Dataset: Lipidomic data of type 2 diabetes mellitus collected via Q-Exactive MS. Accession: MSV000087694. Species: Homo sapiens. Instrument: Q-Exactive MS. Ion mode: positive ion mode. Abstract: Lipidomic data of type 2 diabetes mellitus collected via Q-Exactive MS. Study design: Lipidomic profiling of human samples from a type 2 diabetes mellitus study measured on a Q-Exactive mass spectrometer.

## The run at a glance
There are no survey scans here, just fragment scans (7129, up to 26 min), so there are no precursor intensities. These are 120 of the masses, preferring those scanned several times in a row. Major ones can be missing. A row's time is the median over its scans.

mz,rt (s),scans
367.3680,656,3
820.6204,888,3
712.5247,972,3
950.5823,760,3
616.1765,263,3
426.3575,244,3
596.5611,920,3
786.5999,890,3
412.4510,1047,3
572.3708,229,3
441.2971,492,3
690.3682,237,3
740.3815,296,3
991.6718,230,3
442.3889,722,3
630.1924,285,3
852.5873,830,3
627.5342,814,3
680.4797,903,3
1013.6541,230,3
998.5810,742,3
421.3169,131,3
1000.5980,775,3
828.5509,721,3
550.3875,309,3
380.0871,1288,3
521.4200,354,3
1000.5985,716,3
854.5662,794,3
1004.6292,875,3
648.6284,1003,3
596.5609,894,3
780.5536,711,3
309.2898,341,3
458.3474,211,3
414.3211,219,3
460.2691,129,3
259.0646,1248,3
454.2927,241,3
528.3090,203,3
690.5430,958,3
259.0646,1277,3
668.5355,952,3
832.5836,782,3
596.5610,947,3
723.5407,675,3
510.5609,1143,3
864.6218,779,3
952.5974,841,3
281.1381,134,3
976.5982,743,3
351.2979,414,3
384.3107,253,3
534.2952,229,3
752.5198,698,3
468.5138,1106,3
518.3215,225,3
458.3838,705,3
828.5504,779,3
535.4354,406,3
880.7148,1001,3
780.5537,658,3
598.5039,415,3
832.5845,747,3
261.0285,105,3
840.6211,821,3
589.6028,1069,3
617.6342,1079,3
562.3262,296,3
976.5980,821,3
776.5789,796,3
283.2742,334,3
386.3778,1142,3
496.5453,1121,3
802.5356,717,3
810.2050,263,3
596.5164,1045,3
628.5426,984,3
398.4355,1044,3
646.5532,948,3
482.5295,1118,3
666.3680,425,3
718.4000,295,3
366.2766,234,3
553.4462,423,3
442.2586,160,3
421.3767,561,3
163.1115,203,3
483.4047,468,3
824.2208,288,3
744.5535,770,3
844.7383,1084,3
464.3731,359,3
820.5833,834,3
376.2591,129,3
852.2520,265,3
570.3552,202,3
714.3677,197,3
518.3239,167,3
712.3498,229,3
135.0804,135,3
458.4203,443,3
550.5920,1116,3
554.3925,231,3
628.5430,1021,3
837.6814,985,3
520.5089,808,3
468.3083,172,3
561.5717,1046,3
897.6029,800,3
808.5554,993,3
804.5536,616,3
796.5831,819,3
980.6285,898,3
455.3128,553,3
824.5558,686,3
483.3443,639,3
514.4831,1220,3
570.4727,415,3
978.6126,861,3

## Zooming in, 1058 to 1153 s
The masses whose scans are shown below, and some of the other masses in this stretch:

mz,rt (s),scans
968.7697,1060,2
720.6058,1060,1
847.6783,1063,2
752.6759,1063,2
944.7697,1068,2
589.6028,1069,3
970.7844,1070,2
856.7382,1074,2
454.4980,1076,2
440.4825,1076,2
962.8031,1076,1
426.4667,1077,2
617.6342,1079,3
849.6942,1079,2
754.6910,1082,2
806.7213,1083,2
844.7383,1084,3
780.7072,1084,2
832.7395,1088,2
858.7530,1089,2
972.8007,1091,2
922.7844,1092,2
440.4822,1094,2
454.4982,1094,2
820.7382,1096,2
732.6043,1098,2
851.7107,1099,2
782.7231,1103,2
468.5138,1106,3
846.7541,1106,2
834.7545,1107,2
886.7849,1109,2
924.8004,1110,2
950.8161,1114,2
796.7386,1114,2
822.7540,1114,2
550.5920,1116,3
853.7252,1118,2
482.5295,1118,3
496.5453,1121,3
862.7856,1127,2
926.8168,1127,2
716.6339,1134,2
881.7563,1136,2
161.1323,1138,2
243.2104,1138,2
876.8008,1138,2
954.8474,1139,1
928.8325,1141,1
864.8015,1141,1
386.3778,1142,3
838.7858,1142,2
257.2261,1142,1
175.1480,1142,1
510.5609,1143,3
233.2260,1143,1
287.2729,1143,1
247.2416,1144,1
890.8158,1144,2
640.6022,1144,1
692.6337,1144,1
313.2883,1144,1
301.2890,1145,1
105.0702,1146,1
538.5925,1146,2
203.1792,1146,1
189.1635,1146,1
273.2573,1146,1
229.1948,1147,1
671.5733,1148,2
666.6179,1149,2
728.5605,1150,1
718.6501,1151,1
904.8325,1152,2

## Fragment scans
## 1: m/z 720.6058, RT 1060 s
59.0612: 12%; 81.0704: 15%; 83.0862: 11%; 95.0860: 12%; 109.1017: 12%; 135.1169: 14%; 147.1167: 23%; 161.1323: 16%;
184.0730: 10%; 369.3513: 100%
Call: Fragments with one fitting formula: 147.1167 C11H15+, 135.1169 C10H15+, 109.1017 C8H13+, 95.0860 C7H11+, 83.0862 C6H11+, 81.0704 C6H9+.

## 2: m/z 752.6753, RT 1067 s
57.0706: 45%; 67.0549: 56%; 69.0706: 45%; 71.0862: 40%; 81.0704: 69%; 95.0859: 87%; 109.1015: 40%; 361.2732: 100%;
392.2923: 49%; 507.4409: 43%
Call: The ion is C46H90NO6+.
Peaks: m/z 507.4409 C32H59O4+; m/z 392.2923 C24H40O4+•; m/z 109.1015 C8H13+; m/z 95.0859 C7H11+; m/z 81.0704 C6H9+; m/z 71.0862 C5H11+; m/z 69.0706 C5H9+; m/z 67.0549 C5H7+; m/z 57.0706 C4H9+

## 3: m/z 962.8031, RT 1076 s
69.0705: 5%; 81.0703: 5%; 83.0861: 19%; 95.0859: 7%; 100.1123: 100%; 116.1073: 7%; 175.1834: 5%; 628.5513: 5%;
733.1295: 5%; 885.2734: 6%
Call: Fragments with one fitting formula: 116.1073 C6H14NO+, 100.1123 C6H14N+, 95.0859 C7H11+, 83.0861 C6H11+, 81.0703 C6H9+.

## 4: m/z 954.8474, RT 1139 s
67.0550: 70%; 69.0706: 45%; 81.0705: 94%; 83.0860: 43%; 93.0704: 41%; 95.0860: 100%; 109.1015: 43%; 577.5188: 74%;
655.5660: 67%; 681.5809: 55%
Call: Lipid: TG 58:5 (C61H108O6, [M+NH4]+).
Peaks: m/z 655.5660 C43H75O4+; m/z 577.5188 C37H69O4+; m/z 109.1015 C8H13+; m/z 95.0860 C7H11+; m/z 93.0704 C7H9+; m/z 83.0860 C6H11+; m/z 81.0705 C6H9+; m/z 69.0706 C5H9+; m/z 67.0550 C5H7+

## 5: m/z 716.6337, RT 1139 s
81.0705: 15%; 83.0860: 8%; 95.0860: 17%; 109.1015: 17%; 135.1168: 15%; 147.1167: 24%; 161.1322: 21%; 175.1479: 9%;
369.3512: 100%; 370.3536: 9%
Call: [M+NH4]+ of CE 22:5, C49H78O2 (rule-based lipid annotation).
Peaks: m/z 175.1479 C13H19+; m/z 161.1322 C12H17+; m/z 147.1167 C11H15+; m/z 135.1168 C10H15+; m/z 109.1015 C8H13+; m/z 95.0860 C7H11+; m/z 83.0860 C6H11+; m/z 81.0705 C6H9+

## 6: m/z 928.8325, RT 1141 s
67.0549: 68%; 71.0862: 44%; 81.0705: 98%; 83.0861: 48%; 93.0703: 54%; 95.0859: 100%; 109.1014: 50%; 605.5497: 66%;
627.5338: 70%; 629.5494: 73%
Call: [M+NH4]+ of TG 56:4, C59H106O6 (rule-based lipid annotation). Sum composition; the individual chains are not resolved.
Peaks: m/z 109.1014 C8H13+; m/z 95.0859 C7H11+; m/z 93.0703 C7H9+; m/z 83.0861 C6H11+; m/z 81.0705 C6H9+; m/z 71.0862 C5H11+; m/z 67.0549 C5H7+

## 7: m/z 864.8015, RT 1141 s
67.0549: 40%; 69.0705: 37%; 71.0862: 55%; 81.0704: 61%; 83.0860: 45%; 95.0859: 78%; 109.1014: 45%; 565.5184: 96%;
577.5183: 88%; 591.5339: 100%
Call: triacylglycerol; TG 51:1; C54H102O6; [M+NH4]+. Sum composition; the individual chains are not resolved.
Peaks: m/z 109.1014 C8H13+; m/z 95.0859 C7H11+; m/z 83.0860 C6H11+; m/z 81.0704 C6H9+; m/z 71.0862 C5H11+; m/z 69.0705 C5H9+; m/z 67.0549 C5H7+

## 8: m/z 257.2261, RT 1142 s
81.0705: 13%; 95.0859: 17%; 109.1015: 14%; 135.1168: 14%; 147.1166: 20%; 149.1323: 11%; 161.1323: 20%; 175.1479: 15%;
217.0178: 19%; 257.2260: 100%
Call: The ion is C19H29+.
Candidates, with the chance of each: 27% Androstane-3,17-diol, CC12CCC3C(CCC4CC(O)CCC43C)C1CCC2O as [M+H-2H2O]+; 16% Androstenol, CC12C=CCC1C1CCC3CC(O)CCC3(C)C1CC2 as [M+H-H2O]+; 5% CC12CCCC=C1CCC1C2CCC2(C)C(O)CCC12 as [M+H-H2O]+; 4% CC12CCCC1C1CCC3CC(O)CCC3(C)C1CC2O as [M+H-2H2O]+; 4% CC12CCCC1=C1CCC3=CCCCC3(C)C1CC2 as [M+H]+; 44% none of these
Peaks: m/z 257.2260 precursor; m/z 175.1479 C13H19+; m/z 161.1323 C12H17+; m/z 149.1323 C11H17+; m/z 147.1166 C11H15+; m/z 135.1168 C10H15+; m/z 109.1015 C8H13+; m/z 95.0859 C7H11+; m/z 81.0705 C6H9+

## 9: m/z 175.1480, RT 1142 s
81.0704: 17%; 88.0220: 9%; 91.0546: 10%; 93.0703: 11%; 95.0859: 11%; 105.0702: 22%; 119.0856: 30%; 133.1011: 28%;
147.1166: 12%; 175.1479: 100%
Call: The ion is C13H19+.
Candidates for C13H20O [M+H-H2O]+, with the chance of each: 12% 2,5,5-trimethyl-1,3,6,7-tetrahydronaphthalen-2-ol, CC1(O)CC=C2C(=CCCC2(C)C)C1; 3% CC1=CC2=CC(O)CC(C)(C)C2CC1 (in silico); 85% none of these
Peaks: m/z 175.1479 precursor; m/z 147.1166 C11H15+; m/z 133.1011 C10H13+; m/z 119.0856 C9H11+; m/z 105.0702 C8H9+; m/z 95.0859 C7H11+; m/z 93.0703 C7H9+; m/z 91.0546 C7H7+; m/z 81.0704 C6H9+

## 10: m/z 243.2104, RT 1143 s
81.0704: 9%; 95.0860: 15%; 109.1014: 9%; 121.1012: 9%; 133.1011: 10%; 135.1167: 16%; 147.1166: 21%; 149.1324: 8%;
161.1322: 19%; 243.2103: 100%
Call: The ion is C18H27+.
Peaks: m/z 243.2103 precursor; m/z 161.1322 C12H17+; m/z 149.1324 C11H17+; m/z 147.1166 C11H15+; m/z 135.1167 C10H15+; m/z 133.1011 C10H13+; m/z 121.1012 C9H13+; m/z 109.1014 C8H13+; m/z 95.0860 C7H11+; m/z 81.0704 C6H9+

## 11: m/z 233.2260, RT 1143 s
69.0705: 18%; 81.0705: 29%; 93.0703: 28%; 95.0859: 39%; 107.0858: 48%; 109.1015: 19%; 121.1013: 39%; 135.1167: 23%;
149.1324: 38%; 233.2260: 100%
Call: The ion is C17H29+.
Candidates for C17H30O [M+H-H2O]+, with the chance of each: 11% heptadeca-7,9,12-trien-6-ol, CCCCC=CCC=CC=CC(O)CCCCC; 4% C=CCCCCCC(O)C=CC=CCCCCC (in silico); 85% none of these
Peaks: m/z 233.2260 precursor; m/z 149.1324 C11H17+; m/z 135.1167 C10H15+; m/z 121.1013 C9H13+; m/z 109.1015 C8H13+; m/z 107.0858 C8H11+; m/z 95.0859 C7H11+; m/z 93.0703 C7H9+; m/z 81.0705 C6H9+; m/z 69.0705 C5H9+

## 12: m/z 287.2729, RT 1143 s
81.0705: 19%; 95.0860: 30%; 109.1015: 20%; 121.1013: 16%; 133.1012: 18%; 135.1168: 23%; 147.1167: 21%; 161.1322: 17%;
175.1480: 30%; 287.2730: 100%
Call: The ion is C21H35+.
Peaks: m/z 287.2730 precursor; m/z 175.1480 C13H19+; m/z 161.1322 C12H17+; m/z 147.1167 C11H15+; m/z 135.1168 C10H15+; m/z 133.1012 C10H13+; m/z 121.1013 C9H13+; m/z 109.1015 C8H13+; m/z 95.0860 C7H11+; m/z 81.0705 C6H9+

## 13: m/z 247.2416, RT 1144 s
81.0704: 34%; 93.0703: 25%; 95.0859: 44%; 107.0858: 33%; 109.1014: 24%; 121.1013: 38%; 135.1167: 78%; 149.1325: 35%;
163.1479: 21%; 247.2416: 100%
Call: The ion is C18H31+.
Peaks: m/z 247.2416 precursor; m/z 163.1479 C12H19+; m/z 149.1325 C11H17+; m/z 135.1167 C10H15+; m/z 121.1013 C9H13+; m/z 109.1014 C8H13+; m/z 107.0858 C8H11+; m/z 95.0859 C7H11+; m/z 93.0703 C7H9+; m/z 81.0704 C6H9+

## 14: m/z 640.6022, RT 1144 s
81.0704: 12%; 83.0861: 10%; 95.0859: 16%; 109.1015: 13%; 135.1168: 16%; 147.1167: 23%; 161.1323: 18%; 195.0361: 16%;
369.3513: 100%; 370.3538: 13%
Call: Level 3: CE 16:1 | C43H74O2 | [M+NH4]+.
Peaks: m/z 161.1323 C12H17+; m/z 147.1167 C11H15+; m/z 135.1168 C10H15+; m/z 109.1015 C8H13+; m/z 95.0859 C7H11+; m/z 83.0861 C6H11+; m/z 81.0704 C6H9+

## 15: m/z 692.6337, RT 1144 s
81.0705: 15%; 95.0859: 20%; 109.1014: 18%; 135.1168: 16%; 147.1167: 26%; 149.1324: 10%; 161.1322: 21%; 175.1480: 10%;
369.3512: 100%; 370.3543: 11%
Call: CE 20:3, C47H78O2, [M+NH4]+; cholesteryl ester by its class-specific fragments.
Peaks: m/z 175.1480 C13H19+; m/z 161.1322 C12H17+; m/z 149.1324 C11H17+; m/z 147.1167 C11H15+; m/z 135.1168 C10H15+; m/z 109.1014 C8H13+; m/z 95.0859 C7H11+; m/z 81.0705 C6H9+

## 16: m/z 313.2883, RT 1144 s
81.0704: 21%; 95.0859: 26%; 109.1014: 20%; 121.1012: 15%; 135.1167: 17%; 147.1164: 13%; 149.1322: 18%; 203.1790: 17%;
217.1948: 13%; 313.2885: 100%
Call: The ion is C23H37+.
Peaks: m/z 313.2885 precursor; m/z 217.1948 C16H25+; m/z 149.1322 C11H17+; m/z 147.1164 C11H15+; m/z 135.1167 C10H15+; m/z 121.1012 C9H13+; m/z 109.1014 C8H13+; m/z 95.0859 C7H11+; m/z 81.0704 C6H9+

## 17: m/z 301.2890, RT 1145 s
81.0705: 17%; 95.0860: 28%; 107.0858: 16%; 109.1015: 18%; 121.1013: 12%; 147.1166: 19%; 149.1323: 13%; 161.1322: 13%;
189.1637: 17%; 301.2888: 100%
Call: The ion is C22H37+.
Peaks: m/z 301.2888 precursor; m/z 189.1637 C14H21+; m/z 161.1322 C12H17+; m/z 149.1323 C11H17+; m/z 147.1166 C11H15+; m/z 121.1013 C9H13+; m/z 109.1015 C8H13+; m/z 107.0858 C8H11+; m/z 95.0860 C7H11+; m/z 81.0705 C6H9+

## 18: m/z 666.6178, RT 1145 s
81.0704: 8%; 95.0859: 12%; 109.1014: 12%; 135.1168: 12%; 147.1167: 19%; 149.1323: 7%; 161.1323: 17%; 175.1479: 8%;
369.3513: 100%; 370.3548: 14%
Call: cholesteryl ester; CE 18:2; C45H76O2; [M+NH4]+.
Peaks: m/z 175.1479 C13H19+; m/z 161.1323 C12H17+; m/z 149.1323 C11H17+; m/z 147.1167 C11H15+; m/z 135.1168 C10H15+; m/z 109.1014 C8H13+; m/z 95.0859 C7H11+; m/z 81.0704 C6H9+

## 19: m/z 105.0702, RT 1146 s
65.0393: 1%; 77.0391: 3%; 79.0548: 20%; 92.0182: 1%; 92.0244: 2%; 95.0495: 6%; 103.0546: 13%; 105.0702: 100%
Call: The ion is C8H9+.
Peaks: m/z 105.0702 precursor; m/z 79.0548 C6H7+; m/z 77.0391 C6H5+; m/z 65.0393 C5H5+

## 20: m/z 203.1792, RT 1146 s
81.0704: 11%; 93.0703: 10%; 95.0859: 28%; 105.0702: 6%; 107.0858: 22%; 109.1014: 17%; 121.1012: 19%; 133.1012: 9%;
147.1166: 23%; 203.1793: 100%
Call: The ion is C15H23+.
Peaks: m/z 203.1793 precursor; m/z 147.1166 C11H15+; m/z 133.1012 C10H13+; m/z 121.1012 C9H13+; m/z 109.1014 C8H13+; m/z 107.0858 C8H11+; m/z 105.0702 C8H9+; m/z 95.0859 C7H11+; m/z 93.0703 C7H9+; m/z 81.0704 C6H9+

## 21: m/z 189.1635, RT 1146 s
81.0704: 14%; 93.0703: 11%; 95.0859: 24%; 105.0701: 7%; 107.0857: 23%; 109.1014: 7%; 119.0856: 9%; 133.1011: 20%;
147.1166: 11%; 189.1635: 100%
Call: The ion is C14H21+.
Peaks: m/z 189.1635 precursor; m/z 147.1166 C11H15+; m/z 133.1011 C10H13+; m/z 119.0856 C9H11+; m/z 109.1014 C8H13+; m/z 107.0857 C8H11+; m/z 105.0701 C8H9+; m/z 95.0859 C7H11+; m/z 93.0703 C7H9+; m/z 81.0704 C6H9+

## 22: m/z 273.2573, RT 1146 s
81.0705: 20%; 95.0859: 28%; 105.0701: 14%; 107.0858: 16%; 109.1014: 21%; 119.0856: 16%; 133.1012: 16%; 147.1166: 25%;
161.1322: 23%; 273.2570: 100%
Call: The ion is C20H33+.
Peaks: m/z 273.2570 precursor; m/z 161.1322 C12H17+; m/z 147.1166 C11H15+; m/z 133.1012 C10H13+; m/z 119.0856 C9H11+; m/z 109.1014 C8H13+; m/z 107.0858 C8H11+; m/z 105.0701 C8H9+; m/z 95.0859 C7H11+; m/z 81.0705 C6H9+

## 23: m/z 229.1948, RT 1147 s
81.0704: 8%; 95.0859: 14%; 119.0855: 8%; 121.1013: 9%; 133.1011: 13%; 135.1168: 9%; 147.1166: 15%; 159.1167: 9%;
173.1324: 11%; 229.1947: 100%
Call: The ion is C17H25+.
Peaks: m/z 229.1947 precursor; m/z 173.1324 C13H17+; m/z 159.1167 C12H15+; m/z 147.1166 C11H15+; m/z 135.1168 C10H15+; m/z 133.1011 C10H13+; m/z 121.1013 C9H13+; m/z 119.0855 C9H11+; m/z 95.0859 C7H11+; m/z 81.0704 C6H9+

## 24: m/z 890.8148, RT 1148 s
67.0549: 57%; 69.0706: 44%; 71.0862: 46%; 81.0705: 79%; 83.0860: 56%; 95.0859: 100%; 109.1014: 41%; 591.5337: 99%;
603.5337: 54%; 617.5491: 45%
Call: [M+NH4]+ of TG 53:2, C56H104O6 (rule-based lipid annotation). Only the total of carbons and double bonds is known.
Peaks: m/z 109.1014 C8H13+; m/z 95.0859 C7H11+; m/z 83.0860 C6H11+; m/z 81.0705 C6H9+; m/z 71.0862 C5H11+; m/z 69.0706 C5H9+; m/z 67.0549 C5H7+

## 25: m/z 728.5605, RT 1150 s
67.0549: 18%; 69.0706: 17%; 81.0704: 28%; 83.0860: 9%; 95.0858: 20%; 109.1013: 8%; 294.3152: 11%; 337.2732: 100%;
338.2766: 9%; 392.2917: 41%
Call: The ion is C41H79NO7P+.

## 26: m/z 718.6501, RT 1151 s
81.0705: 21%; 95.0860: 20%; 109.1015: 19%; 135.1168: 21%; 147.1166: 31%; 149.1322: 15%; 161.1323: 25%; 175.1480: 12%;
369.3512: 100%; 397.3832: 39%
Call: Fragments are those of a cholesteryl ester. Mass fits CE 22:4, C49H80O2, as [M+NH4]+.
Peaks: m/z 397.3832 C29H49+; m/z 175.1480 C13H19+; m/z 161.1323 C12H17+; m/z 149.1322 C11H17+; m/z 147.1166 C11H15+; m/z 135.1168 C10H15+; m/z 109.1015 C8H13+; m/z 95.0860 C7H11+; m/z 81.0705 C6H9+

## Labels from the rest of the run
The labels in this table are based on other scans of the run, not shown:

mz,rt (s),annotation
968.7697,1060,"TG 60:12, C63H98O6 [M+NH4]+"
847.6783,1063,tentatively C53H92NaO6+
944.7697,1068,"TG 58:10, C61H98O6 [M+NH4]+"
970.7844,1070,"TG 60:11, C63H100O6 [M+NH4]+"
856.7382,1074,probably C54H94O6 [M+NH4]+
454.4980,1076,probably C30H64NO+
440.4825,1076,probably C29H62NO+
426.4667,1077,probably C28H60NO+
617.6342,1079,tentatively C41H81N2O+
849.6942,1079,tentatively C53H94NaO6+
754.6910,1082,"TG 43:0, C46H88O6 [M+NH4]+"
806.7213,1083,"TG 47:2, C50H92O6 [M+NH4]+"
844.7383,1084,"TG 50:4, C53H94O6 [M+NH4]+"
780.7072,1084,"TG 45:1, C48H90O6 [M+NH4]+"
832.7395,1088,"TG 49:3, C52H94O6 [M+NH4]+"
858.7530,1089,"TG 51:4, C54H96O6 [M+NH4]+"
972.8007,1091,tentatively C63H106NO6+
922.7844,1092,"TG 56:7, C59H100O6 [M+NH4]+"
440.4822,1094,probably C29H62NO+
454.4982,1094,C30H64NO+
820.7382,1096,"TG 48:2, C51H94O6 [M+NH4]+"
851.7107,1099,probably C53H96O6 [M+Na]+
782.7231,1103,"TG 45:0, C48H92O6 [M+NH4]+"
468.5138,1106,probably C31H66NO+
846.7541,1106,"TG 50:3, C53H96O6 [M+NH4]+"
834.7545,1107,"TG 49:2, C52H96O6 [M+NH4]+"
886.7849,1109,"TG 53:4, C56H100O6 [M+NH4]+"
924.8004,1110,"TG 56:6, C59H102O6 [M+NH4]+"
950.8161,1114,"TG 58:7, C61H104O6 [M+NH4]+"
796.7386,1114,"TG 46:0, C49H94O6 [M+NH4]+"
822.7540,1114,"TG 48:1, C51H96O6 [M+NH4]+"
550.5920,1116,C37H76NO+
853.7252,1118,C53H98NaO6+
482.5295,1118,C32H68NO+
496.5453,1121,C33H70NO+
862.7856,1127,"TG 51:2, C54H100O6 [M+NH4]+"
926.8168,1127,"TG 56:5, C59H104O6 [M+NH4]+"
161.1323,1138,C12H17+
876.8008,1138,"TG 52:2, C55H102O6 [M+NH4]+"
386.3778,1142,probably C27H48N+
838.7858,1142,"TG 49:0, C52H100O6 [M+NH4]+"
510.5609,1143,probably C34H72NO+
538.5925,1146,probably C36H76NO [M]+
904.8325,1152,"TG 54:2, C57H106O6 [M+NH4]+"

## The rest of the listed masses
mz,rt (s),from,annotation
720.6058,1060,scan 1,not assigned
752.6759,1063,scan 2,C46H90NO6+
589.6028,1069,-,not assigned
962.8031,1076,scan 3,not assigned
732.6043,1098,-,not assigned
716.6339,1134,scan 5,"CE 22:5, C49H78O2 [M+NH4]+"
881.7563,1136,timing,probably [M+Na]+ of the molecule that gives 876.8008 (TG 52:2)
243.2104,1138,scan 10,C18H27+
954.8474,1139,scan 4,"TG 58:5, C61H108O6 [M+NH4]+"
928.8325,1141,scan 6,"TG 56:4, C59H106O6 [M+NH4]+"
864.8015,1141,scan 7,"TG 51:1, C54H102O6 [M+NH4]+"
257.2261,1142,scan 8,C19H29+
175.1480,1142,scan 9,C13H19+
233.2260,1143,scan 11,C17H29+
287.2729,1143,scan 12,C21H35+
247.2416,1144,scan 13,C18H31+
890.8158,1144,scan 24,"TG 53:2, C56H104O6 [M+NH4]+"
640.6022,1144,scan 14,"CE 16:1, C43H74O2 [M+NH4]+"
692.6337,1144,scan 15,"CE 20:3, C47H78O2 [M+NH4]+"
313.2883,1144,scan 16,C23H37+
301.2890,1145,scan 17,C22H37+
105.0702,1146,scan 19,C8H9+
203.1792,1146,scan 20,C15H23+
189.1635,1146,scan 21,C14H21+
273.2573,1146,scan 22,C20H33+
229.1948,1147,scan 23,C17H25+
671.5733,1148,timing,probably [M+Na]+ of the molecule that gives 666.6179 (CE 18:2)
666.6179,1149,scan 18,"CE 18:2, C45H76O2 [M+NH4]+"
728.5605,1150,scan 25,probably C41H79NO7P+
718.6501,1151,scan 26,"CE 22:4, C49H80O2 [M+NH4]+"

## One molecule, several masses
- At 1138 s, 2 masses probably come from one molecule, TG 52:2 (C55H102O6): 876.8008 [M+NH4]+ and 881.7563 [M+Na]+.
- At 1149 s, 2 masses probably come from one molecule, CE 18:2 (C45H76O2): 666.6179 [M+NH4]+ and 671.5733 [M+Na]+.